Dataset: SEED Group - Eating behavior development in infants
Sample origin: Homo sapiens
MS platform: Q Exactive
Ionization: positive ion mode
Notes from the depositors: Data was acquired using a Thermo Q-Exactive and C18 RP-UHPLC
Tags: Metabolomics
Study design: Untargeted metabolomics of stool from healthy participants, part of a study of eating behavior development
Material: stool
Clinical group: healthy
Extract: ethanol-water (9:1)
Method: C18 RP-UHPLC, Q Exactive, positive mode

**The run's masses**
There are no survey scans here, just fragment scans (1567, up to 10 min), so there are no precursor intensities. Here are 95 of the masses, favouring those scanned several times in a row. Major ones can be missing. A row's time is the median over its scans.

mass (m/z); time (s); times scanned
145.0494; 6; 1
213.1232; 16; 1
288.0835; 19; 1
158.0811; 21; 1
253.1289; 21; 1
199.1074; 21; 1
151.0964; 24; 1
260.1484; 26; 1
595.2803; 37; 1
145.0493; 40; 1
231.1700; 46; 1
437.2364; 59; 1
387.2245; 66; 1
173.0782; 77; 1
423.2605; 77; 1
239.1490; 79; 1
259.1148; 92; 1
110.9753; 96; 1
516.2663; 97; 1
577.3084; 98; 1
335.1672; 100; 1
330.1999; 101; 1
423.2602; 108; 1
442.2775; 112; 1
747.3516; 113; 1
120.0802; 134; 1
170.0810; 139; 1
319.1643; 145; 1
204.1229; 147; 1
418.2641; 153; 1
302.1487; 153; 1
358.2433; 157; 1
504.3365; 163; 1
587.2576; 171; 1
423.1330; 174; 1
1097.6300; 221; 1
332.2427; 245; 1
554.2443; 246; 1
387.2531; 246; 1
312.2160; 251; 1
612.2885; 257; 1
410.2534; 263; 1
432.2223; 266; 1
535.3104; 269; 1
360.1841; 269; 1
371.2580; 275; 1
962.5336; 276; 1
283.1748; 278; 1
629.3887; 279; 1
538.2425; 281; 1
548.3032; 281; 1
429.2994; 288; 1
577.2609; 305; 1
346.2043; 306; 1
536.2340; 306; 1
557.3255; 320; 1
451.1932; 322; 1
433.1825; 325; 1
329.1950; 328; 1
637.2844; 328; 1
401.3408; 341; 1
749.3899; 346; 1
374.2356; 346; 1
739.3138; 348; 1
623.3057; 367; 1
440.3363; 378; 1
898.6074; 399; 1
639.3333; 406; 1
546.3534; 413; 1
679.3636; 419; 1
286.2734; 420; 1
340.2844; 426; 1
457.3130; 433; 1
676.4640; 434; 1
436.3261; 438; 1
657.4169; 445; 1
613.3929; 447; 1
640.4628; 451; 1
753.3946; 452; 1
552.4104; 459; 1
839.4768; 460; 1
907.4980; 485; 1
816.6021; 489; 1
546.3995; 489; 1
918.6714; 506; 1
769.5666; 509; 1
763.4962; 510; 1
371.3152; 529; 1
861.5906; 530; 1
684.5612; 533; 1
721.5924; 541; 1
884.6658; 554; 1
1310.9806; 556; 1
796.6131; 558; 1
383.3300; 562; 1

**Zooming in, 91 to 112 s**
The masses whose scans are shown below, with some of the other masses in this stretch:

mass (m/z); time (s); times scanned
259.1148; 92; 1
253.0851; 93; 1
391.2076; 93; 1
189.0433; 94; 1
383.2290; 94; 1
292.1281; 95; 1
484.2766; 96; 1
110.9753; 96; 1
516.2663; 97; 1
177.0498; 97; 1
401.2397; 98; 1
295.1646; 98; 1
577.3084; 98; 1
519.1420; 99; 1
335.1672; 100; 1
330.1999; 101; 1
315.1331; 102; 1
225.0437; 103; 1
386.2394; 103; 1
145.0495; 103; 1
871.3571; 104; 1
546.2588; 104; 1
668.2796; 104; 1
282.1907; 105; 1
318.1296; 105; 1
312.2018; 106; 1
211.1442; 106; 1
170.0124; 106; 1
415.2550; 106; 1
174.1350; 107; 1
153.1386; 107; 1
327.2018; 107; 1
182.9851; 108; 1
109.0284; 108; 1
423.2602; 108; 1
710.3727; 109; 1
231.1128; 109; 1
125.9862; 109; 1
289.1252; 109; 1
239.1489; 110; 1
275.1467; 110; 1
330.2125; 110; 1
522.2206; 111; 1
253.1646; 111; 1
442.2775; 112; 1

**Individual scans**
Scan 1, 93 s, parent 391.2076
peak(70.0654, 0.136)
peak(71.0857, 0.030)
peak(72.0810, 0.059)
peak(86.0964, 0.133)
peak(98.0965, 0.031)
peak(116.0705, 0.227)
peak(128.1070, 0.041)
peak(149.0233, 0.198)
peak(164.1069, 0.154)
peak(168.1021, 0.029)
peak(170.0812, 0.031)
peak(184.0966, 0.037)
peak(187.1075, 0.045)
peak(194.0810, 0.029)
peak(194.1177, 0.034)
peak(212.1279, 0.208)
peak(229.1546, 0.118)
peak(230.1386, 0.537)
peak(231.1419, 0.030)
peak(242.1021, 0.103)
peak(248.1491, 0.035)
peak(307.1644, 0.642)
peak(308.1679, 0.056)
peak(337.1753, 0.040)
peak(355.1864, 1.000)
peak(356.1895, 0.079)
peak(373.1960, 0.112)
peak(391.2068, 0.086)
Ion C17H31N2O8+, likely [M+H]+ of C17H30N2O8; structure open. Likely class: Carboxylic acids and derivatives.
Chance of each structure for C17H30N2O8 [M+H]+: CC(C)CC(NCC(=O)C(O)C(O)C(O)CO)C(=O)N1CCCC1C(=O)O (in silico) 0.15 | none of these 0.85
Fragment ions: m/z 391.2068 C17H31N2O8+ (precursor) | m/z 373.1960 C17H29N2O7+ loss of H2O | m/z 355.1864 C17H27N2O6+ loss of 2 H2O | m/z 337.1753 C17H25N2O5+ loss of 3 H2O | m/z 307.1644 C16H23N2O4+ | m/z 242.1021 C11H16NO5+ | m/z 230.1386 C11H20NO4+ | m/z 229.1546 C11H21N2O3+ | m/z 212.1279 C11H18NO3+ | m/z 187.1075 C8H15N2O3+ | m/z 164.1069 C10H14NO+ | m/z 149.0233 C8H5O3+ | m/z 128.1070 C7H14NO+ | m/z 116.0705 C5H10NO2+ | m/z 86.0964 C5H12N+ | m/z 72.0810 C4H10N+ | m/z 70.0654 C4H8N+

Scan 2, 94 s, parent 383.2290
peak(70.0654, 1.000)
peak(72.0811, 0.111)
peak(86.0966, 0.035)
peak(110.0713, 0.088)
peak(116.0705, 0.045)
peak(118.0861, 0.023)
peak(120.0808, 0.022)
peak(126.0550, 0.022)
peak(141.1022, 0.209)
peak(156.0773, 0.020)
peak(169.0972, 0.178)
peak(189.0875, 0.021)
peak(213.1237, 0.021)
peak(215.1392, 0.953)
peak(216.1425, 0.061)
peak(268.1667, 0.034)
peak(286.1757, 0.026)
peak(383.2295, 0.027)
Ion C18H31N4O5+, likely [M+H]+ of C18H30N4O5; structure open.
Chance of each structure for C18H30N4O5 [M+H]+: CC(NC(=O)C1CCCN1)C(=O)N1CCCC1C(=O)NC(C(=O)O)C(C)C (in silico) 0.21 | none of these 0.79
Fragment ions: m/z 383.2295 C18H31N4O5+ (precursor) | m/z 215.1392 C10H19N2O3+ | m/z 169.0972 C8H13N2O2+ | m/z 141.1022 C7H13N2O+ | m/z 116.0705 C5H10NO2+ | m/z 110.0713 C5H8N3+ | m/z 72.0811 C4H10N+ | m/z 70.0654 C4H8N+

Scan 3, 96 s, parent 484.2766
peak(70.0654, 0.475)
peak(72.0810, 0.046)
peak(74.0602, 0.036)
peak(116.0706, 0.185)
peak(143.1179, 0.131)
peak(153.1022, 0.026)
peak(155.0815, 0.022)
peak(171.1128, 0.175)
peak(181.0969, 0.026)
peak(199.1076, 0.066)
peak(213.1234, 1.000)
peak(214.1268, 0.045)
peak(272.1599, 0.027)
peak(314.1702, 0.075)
Ion C22H38N5O7+, likely [M+H]+ of C22H37N5O7; structure open. Likely class: Polypeptides.
Chance of each structure for C22H37N5O7 [M+H]+: CC(N)C(=O)NC(C(=O)NC(C(=O)N1CCCC1C(=O)N1CCCC1C(=O)O)C(C)O)C(C)C (in silico) 0.16 | none of these 0.84
Fragment ions: m/z 314.1702 C14H24N3O5+ | m/z 213.1234 C10H17N2O3+ | m/z 199.1076 C9H15N2O3+ | m/z 171.1128 C8H15N2O2+ | m/z 143.1179 C7H15N2O+ | m/z 116.0706 C5H10NO2+ | m/z 72.0810 C4H10N+ | m/z 70.0654 C4H8N+

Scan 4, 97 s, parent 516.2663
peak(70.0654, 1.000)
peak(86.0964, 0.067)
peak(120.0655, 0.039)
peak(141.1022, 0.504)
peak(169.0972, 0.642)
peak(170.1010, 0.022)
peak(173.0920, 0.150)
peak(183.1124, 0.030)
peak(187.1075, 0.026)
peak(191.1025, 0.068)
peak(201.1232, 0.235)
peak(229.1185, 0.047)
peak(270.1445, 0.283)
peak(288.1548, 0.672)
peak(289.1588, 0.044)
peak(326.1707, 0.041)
Ion C22H38N5O9+, likely [M+H]+ of C22H37N5O9; structure open.
Chance of each structure for C22H37N5O9 [M+H]+: CC(C)CC(NC(=O)C(N)CC(=O)O)C(=O)N1CCCC1C(=O)NC(C)C(=O)NC(C(=O)O)C(C)O (in silico) 0.06 | CCC(C)C(NC(=O)C(N)CC(=O)O)C(=O)N1CCCC1C(=O)NC(C)C(=O)NC(C(=O)O)C(C)O (in silico) 0.05 | none of these 0.89
Fragment ions: m/z 326.1707 C15H24N3O5+ | m/z 288.1548 C12H22N3O5+ | m/z 270.1445 C12H20N3O4+ | m/z 229.1185 C10H17N2O4+ | m/z 201.1232 C9H17N2O3+ | m/z 191.1025 C7H15N2O4+ | m/z 173.0920 C7H13N2O3+ | m/z 169.0972 C8H13N2O2+ | m/z 141.1022 C7H13N2O+ | m/z 86.0964 C5H12N+ | m/z 70.0654 C4H8N+

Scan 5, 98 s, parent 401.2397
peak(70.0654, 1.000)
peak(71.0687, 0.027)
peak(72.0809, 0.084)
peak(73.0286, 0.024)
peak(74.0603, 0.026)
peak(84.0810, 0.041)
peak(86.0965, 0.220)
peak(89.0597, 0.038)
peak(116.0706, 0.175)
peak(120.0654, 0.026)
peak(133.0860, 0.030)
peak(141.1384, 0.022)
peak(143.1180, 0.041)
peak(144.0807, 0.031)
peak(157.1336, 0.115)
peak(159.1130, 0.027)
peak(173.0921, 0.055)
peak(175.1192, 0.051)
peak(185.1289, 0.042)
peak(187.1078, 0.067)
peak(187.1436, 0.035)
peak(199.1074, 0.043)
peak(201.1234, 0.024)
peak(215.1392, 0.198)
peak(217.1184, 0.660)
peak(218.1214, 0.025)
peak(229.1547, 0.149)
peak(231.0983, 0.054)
Ion C18H33N4O6+, likely [M+H]+ of C18H32N4O6; structure open.
Fragment ions: m/z 231.0983 C9H15N2O5+ | m/z 229.1547 C11H21N2O3+ | m/z 217.1184 C9H17N2O4+ | m/z 215.1392 C10H19N2O3+ | m/z 199.1074 C9H15N2O3+ | m/z 187.1078 C8H15N2O3+ | m/z 185.1289 C9H17N2O2+ | m/z 175.1192 C6H15N4O2+ | m/z 173.0921 C7H13N2O3+ | m/z 157.1336 C8H17N2O+ | m/z 143.1180 C7H15N2O+ | m/z 116.0706 C5H10NO2+ | m/z 86.0965 C5H12N+ | m/z 84.0810 C5H10N+ | m/z 72.0809 C4H10N+ | m/z 70.0654 C4H8N+

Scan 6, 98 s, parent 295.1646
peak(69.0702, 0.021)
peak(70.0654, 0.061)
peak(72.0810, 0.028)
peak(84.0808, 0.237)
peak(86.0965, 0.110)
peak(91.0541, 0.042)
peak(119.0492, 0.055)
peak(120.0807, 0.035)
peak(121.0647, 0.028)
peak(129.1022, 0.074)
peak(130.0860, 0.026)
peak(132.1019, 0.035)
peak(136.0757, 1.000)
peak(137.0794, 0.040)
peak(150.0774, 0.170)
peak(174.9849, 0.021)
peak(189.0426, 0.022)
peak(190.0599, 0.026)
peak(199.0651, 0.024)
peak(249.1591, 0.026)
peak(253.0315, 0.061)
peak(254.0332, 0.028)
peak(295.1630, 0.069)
[M+H]+ of C15H22N2O4: H-Tyr-Ile-OH, CCC(C)C(NC(=O)C(N)Cc1ccc(O)cc1)C(=O)O, or an isomer much like it.
Chance of each structure for C15H22N2O4 [M+H]+: H-Tyr-Ile-OH, CCC(C)C(NC(=O)C(N)Cc1ccc(O)cc1)C(=O)O 0.16 | H-Tyr-Leu-OH, CC(C)CC(NC(=O)C(N)Cc1ccc(O)cc1)C(=O)O 0.09 | none of these 0.75
Fragment ions: m/z 295.1630 C15H23N2O4+ (precursor) | m/z 136.0757 C8H10NO+ | m/z 129.1022 C6H13N2O+ | m/z 119.0492 C8H7O+ | m/z 91.0541 C7H7+ | m/z 86.0965 C5H12N+ | m/z 84.0808 C5H10N+ | m/z 70.0654 C4H8N+

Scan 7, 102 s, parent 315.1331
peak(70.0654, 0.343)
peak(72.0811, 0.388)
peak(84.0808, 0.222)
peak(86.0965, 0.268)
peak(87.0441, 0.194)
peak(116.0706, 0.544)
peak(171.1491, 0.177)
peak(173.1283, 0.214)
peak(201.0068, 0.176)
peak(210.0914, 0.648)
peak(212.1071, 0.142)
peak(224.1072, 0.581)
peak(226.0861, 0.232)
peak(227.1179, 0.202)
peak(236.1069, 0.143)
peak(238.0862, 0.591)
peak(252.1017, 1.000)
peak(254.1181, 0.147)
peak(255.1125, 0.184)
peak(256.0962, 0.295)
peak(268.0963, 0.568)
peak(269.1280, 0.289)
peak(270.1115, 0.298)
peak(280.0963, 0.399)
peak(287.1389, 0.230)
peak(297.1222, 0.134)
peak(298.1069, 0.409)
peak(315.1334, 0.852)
Ion C17H19N2O4+, likely [M+H]+ of C17H18N2O4; structure open.
Fragment ions: m/z 315.1334 C17H19N2O4+ (precursor) | m/z 298.1069 C17H16NO4+ loss of NH3 | m/z 297.1222 C17H17N2O3+ loss of H2O | m/z 287.1389 C16H19N2O3+ loss of CO | m/z 280.0963 C17H14NO3+ loss of H2O + NH3 | m/z 270.1115 C16H16NO3+ loss of CH3NO | m/z 269.1280 C16H17N2O2+ loss of CH2O2 | m/z 268.0963 C16H14NO3+ loss of CH5NO | m/z 256.0962 C15H14NO3+ loss of C2H5NO | m/z 255.1125 C15H15N2O2+ loss of C2H4O2 | m/z 254.1181 C16H16NO2+ loss of CH3NO2 | m/z 252.1017 C16H14NO2+ loss of CH5NO2 | m/z 238.0862 C15H12NO2+ loss of C2H7NO2 | m/z 236.1069 C16H14NO+ loss of CH5NO3 | m/z 227.1179 C14H15N2O+ loss of C3H4O3 | m/z 226.0861 C14H12NO2+ loss of C3H7NO2 | m/z 224.1072 C15H14NO+ loss of C2H5NO3 | m/z 212.1071 C14H14NO+ | m/z 210.0914 C14H12NO+ | m/z 116.0706 C5H10NO2+ | m/z 87.0441 C4H7O2+ | m/z 86.0965 C5H12N+ | m/z 84.0808 C5H10N+ | m/z 72.0811 C4H10N+ | m/z 70.0654 C4H8N+

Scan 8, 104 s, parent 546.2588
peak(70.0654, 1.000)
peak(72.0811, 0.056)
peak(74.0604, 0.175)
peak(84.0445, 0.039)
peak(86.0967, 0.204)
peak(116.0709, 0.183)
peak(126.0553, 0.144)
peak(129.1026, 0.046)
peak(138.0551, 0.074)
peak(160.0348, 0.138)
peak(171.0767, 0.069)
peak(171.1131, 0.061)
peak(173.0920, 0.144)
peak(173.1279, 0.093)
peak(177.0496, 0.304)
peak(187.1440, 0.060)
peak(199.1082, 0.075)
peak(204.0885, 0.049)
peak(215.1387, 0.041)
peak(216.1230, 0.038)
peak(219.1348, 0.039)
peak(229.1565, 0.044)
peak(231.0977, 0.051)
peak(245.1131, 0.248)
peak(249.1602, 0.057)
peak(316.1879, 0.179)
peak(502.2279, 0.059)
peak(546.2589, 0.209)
By mass alone: 173.0920 C7H13N2O3+, 138.0551 C7H8NO2+, 126.0553 C6H8NO2+, 116.0709 C5H10NO2+, 86.0967 C5H12N+, 74.0604 C3H8NO+, 72.0811 C4H10N+, 70.0654 C4H8N+.

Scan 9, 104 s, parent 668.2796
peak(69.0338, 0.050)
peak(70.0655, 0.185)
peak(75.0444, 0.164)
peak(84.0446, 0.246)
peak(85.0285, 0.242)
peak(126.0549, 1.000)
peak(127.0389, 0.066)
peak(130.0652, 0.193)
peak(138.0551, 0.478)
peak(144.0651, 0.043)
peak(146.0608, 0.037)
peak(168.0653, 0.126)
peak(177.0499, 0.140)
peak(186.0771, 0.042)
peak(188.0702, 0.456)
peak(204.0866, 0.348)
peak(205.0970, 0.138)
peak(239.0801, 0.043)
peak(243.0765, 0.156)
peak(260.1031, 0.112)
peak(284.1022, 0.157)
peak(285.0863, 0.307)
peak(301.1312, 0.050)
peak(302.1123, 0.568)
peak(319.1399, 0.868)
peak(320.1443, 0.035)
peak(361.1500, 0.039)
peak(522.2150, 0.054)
Ion C29H42N5O13+, likely [M+H]+ of C29H41N5O13; structure open.
Fragment ions: m/z 522.2150 C22H36NO13+ | m/z 302.1123 C15H16N3O4+ | m/z 285.0863 C15H13N2O4+ | m/z 284.1022 C15H14N3O3+ | m/z 260.1031 C13H14N3O3+ | m/z 243.0765 C13H11N2O3+ | m/z 205.0970 C11H13N2O2+ | m/z 204.0866 C8H14NO5+ | m/z 188.0702 C11H10NO2+ | m/z 186.0771 C9H8N5+ | m/z 177.0499 C5H9N2O5+ | m/z 168.0653 C8H10NO3+ | m/z 144.0651 C6H10NO3+ | m/z 138.0551 C7H8NO2+ | m/z 130.0652 C9H8N+ | m/z 127.0389 C6H7O3+ | m/z 126.0549 C6H8NO2+ | m/z 85.0285 C4H5O2+ | m/z 84.0446 C4H6NO+ | m/z 75.0444 C3H7O2+ | m/z 70.0655 C4H8N+ | m/z 69.0338 C4H5O+

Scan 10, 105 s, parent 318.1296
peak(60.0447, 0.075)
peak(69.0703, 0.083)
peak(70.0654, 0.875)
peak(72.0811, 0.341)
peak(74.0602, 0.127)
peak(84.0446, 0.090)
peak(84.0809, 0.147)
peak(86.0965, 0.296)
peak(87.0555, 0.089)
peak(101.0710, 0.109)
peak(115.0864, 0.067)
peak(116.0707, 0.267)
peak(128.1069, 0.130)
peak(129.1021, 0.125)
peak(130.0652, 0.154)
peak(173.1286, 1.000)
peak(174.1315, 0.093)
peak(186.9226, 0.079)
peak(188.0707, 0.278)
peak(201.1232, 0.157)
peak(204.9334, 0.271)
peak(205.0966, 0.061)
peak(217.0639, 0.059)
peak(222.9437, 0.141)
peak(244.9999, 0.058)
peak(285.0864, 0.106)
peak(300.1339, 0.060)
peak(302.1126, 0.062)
Ranked ion formulas (unconfirmed): C12H20N3O7+ 0.65. If right, neutral C12H19N3O7, [M+H]+. If C12H20N3O7+: peaks explained: 205.0966 C11H13N2O2+, 201.1232 C9H17N2O3+, 188.0707 C11H10NO2+, 173.1286 C8H17N2O2+, 130.0652 C9H8N+, 129.1021 C6H13N2O+, 128.1069 C7H14NO+, 116.0707 C5H10NO2+, 115.0864 C5H11N2O+, 101.0710 C4H9N2O+, 87.0555 C3H7N2O+, 86.0965 C5H12N+, 84.0809 C5H10N+, 84.0446 C4H6NO+, 74.0602 C3H8NO+, 72.0811 C4H10N+, 70.0654 C4H8N+, 69.0703 C5H9+, 60.0447 C2H6NO+.

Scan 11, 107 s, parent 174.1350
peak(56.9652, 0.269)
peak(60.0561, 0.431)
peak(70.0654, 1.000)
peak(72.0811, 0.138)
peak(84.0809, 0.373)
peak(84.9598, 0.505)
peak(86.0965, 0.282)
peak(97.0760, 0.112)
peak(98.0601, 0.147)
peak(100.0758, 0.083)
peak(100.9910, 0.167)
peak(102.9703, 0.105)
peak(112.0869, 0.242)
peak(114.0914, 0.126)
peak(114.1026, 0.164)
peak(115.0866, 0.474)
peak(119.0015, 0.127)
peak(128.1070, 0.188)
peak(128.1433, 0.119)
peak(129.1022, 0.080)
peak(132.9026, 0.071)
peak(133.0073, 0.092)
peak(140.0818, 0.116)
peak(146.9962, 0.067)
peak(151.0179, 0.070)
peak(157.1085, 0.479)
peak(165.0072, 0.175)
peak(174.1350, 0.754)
Ion C6H16N5O+, likely [M+H]+ of C6H15N5O; structure open.
Chance of each structure for C6H15N5O [M+H]+: 2-amino-5-carbamimidamidopentanimidic acid, N=C(N)NCCCC(N)C(N)=O 0.16 | none of these 0.84
Fragment ions: m/z 174.1350 C6H16N5O+ (precursor) | m/z 157.1085 C6H13N4O+ loss of NH3 | m/z 115.0866 C5H11N2O+ loss of CH5N3 | m/z 114.1026 C5H12N3+ loss of CH4N2O | m/z 112.0869 C5H10N3+ loss of CH6N2O | m/z 97.0760 C5H9N2+ loss of CH7N3O | m/z 72.0811 C4H10N+ | m/z 70.0654 C4H8N+

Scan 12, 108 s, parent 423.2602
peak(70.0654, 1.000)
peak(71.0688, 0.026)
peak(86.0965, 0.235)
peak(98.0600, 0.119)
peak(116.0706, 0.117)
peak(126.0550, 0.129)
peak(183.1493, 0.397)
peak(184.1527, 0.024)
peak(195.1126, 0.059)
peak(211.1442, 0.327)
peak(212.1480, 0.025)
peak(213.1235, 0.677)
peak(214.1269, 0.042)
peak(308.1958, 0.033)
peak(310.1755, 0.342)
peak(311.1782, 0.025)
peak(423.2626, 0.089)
Ion C21H35N4O5+, likely [M+H]+ of C21H34N4O5; structure open.
Chance of each structure for C21H34N4O5 [M+H]+: CC(C)CC(N)C(=O)N1CCCC1C(=O)N1CCCC1C(=O)N1CCCC1C(=O)O (in silico) 0.12 | CCC(C)C(N)C(=O)N1CCCC1C(=O)N1CCCC1C(=O)N1CCCC1C(=O)O (in silico) 0.09 | none of these 0.79
Fragment ions: m/z 423.2626 C21H35N4O5+ (precursor) | m/z 310.1755 C15H24N3O4+ | m/z 213.1235 C10H17N2O3+ | m/z 211.1442 C11H19N2O2+ | m/z 195.1126 C10H15N2O2+ | m/z 183.1493 C10H19N2O+ | m/z 126.0550 C6H8NO2+ | m/z 116.0706 C5H10NO2+ | m/z 98.0600 C5H8NO+ | m/z 86.0965 C5H12N+ | m/z 70.0654 C4H8N+

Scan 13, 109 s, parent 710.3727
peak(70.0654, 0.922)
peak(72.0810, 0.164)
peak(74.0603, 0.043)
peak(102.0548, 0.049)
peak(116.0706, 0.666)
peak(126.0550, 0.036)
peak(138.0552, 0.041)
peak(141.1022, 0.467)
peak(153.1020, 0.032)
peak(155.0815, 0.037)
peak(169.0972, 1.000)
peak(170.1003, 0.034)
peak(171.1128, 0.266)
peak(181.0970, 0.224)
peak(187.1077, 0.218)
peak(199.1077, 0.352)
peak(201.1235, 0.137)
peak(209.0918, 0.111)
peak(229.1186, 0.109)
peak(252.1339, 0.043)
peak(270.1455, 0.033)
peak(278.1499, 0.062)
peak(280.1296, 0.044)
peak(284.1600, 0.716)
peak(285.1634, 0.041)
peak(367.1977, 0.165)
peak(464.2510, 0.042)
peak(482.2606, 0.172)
By mass alone: 171.1128 C8H15N2O2+, 169.0972 C8H13N2O2+, 141.1022 C7H13N2O+, 116.0706 C5H10NO2+, 72.0810 C4H10N+, 70.0654 C4H8N+.

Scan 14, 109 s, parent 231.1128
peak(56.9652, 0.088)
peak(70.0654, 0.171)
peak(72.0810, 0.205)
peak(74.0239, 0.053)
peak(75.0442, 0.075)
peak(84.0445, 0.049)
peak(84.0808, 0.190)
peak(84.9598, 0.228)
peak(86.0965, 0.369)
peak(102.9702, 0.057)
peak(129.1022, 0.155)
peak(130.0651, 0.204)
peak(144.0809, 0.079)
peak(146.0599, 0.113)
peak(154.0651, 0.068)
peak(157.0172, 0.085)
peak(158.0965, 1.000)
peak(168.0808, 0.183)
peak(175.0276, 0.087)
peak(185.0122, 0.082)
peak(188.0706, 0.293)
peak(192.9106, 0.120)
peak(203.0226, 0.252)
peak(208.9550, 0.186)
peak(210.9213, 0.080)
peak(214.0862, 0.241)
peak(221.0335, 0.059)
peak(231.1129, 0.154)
[M+H]+ of C13H14N2O2, probably Tetrahydroharman-3-carboxylic acid, CC1NC(C(=O)O)Cc2c1[nH]c1ccccc21. Likely class: Harmala alkaloids.
Chance of each structure for C13H14N2O2 [M+H]+: Tetrahydroharman-3-carboxylic acid, CC1NC(C(=O)O)Cc2c1[nH]c1ccccc21 0.86 | none of these 0.14
Fragment ions: m/z 231.1129 C13H15N2O2+ (precursor) | m/z 214.0862 C13H12NO2+ loss of NH3 | m/z 188.0706 C11H10NO2+ loss of C2H5N | m/z 168.0808 C12H10N+ loss of CH5NO2 | m/z 158.0965 C11H12N+ loss of C2H3NO2 | m/z 154.0651 C11H8N+ loss of C2H7NO2 | m/z 146.0599 C9H8NO+ loss of C4H7NO | m/z 144.0809 C10H10N+ loss of C3H5NO2 | m/z 130.0651 C9H8N+ indolylmethyl (quinolinium) | m/z 84.0808 C5H10N+ | m/z 84.0445 C4H6NO+ | m/z 75.0442 C3H7O2+ | m/z 74.0239 C2H4NO2+ | m/z 72.0810 C4H10N+ | m/z 70.0654 C4H8N+

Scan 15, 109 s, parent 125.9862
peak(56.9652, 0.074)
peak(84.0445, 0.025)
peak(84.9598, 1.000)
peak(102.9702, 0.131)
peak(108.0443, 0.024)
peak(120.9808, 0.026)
Probably not a sample metabolite as such: calcium adduct ion, CaC3H4NO2+.

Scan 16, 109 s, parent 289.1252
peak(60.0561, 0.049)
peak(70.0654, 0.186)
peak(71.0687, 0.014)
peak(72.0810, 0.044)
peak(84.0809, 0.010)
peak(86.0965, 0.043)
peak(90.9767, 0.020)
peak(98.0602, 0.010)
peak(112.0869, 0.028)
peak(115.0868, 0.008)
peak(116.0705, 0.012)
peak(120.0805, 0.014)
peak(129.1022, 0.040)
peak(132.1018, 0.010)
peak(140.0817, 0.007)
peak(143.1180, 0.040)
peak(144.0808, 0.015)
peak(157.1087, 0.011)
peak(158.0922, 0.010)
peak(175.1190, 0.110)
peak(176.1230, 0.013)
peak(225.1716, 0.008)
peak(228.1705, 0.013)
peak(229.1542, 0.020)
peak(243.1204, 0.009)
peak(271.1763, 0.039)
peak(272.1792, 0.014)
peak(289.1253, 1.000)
By mass alone: 158.0922 C6H12N3O2+, 143.1180 C7H15N2O+, 129.1022 C6H13N2O+, 120.0805 C8H10N+, 116.0705 C5H10NO2+, 112.0869 C5H10N3+, 86.0965 C5H12N+, 84.0809 C5H10N+, 72.0810 C4H10N+, 70.0654 C4H8N+. Ranked ion formulas (unconfirmed): C9H17N6O5+ 0.13.

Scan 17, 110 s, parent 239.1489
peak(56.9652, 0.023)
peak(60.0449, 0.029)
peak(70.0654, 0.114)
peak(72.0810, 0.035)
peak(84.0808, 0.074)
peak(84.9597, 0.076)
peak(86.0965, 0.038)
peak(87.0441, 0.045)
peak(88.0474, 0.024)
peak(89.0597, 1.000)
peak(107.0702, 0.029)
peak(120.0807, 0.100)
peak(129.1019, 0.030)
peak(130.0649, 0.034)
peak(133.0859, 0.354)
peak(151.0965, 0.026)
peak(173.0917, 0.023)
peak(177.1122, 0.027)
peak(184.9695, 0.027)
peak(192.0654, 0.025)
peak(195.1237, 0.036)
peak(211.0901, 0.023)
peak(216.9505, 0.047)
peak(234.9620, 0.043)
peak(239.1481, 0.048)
By mass alone: 120.0807 C8H10N+, 89.0597 C4H9O2+, 84.0808 C5H10N+, 70.0654 C4H8N+.

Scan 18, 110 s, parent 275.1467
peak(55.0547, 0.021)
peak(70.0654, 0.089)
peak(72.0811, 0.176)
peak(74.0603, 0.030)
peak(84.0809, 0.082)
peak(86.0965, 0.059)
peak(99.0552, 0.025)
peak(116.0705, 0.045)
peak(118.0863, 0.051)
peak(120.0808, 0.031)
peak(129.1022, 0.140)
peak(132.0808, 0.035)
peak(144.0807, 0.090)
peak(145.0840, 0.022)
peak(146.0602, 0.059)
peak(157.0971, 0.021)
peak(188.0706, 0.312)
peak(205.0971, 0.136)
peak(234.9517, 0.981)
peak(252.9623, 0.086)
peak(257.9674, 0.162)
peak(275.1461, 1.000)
By mass alone: 129.1022 C6H13N2O+, 118.0863 C5H12NO2+, 86.0965 C5H12N+, 84.0809 C5H10N+, 72.0811 C4H10N+, 70.0654 C4H8N+.

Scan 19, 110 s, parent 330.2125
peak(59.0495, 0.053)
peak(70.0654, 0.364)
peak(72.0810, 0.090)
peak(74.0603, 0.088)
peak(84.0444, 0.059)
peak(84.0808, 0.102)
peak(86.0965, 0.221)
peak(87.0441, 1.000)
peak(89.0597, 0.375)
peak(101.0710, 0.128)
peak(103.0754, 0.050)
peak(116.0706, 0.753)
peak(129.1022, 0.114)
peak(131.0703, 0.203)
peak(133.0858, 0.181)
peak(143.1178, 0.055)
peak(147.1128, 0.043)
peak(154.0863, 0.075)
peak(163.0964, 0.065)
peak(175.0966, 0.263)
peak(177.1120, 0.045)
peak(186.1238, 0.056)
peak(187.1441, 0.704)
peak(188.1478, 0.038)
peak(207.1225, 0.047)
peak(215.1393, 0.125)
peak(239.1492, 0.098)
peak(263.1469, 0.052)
Best ion formula, uncertain: C13H32NO8+. This ion alone may not settle the call.
Fragment ions: m/z 239.1492 C10H23O6+ loss of C3H9NO2 | m/z 177.1120 C8H17O4+ | m/z 175.0966 C8H15O4+ | m/z 163.0964 C7H15O4+ | m/z 154.0863 C8H12NO2+ | m/z 131.0703 C6H11O3+ | m/z 116.0706 C5H10NO2+ | m/z 103.0754 C5H11O2+ | m/z 89.0597 C4H9O2+ | m/z 87.0441 C4H7O2+ | m/z 86.0965 C5H12N+ | m/z 84.0808 C5H10N+ | m/z 84.0444 C4H6NO+ | m/z 74.0603 C3H8NO+ | m/z 72.0810 C4H10N+ | m/z 70.0654 C4H8N+ | m/z 59.0495 C3H7O+

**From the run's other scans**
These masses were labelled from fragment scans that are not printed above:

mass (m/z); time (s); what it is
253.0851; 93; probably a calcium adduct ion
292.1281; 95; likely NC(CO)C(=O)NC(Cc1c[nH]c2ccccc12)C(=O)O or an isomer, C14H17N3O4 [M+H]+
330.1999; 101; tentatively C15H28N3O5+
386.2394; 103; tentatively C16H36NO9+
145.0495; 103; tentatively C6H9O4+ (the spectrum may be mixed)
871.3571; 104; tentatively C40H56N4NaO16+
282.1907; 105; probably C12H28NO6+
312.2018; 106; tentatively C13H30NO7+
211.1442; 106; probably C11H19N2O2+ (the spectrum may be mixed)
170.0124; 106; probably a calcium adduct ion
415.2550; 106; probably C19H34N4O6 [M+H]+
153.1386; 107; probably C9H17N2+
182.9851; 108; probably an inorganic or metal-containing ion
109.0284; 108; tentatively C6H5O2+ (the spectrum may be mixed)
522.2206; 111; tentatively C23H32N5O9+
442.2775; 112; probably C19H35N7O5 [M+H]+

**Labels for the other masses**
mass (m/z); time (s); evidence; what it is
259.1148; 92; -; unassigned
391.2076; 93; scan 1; probably C17H30N2O8 [M+H]+
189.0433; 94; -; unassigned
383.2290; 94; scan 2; probably C18H30N4O5 [M+H]+
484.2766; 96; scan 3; probably C22H37N5O7 [M+H]+
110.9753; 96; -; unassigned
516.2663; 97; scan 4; probably C22H37N5O9 [M+H]+
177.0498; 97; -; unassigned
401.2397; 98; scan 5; probably C18H32N4O6 [M+H]+
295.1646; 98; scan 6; H-Tyr-Ile-OH or an isomer, C15H22N2O4 [M+H]+
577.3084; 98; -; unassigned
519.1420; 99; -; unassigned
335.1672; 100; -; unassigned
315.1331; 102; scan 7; probably C17H18N2O4 [M+H]+
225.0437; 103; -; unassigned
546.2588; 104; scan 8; unassigned
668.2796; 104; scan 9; probably C29H41N5O13 [M+H]+
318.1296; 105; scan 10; unassigned
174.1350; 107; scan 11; probably C6H15N5O [M+H]+
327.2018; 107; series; likely an ethoxylated polymer, in a series with steps of C2H4O
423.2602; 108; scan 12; probably C21H34N4O5 [M+H]+
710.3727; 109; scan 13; unassigned
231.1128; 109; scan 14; likely Tetrahydroharman-3-carboxylic acid, C13H14N2O2 [M+H]+
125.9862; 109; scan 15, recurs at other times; probably a calcium adduct ion (perhaps background, or a peak's tail)
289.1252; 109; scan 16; unassigned
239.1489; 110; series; likely an ethoxylated polymer, in a series with steps of C2H4O
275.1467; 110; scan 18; unassigned
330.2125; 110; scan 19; tentatively C13H32NO8+
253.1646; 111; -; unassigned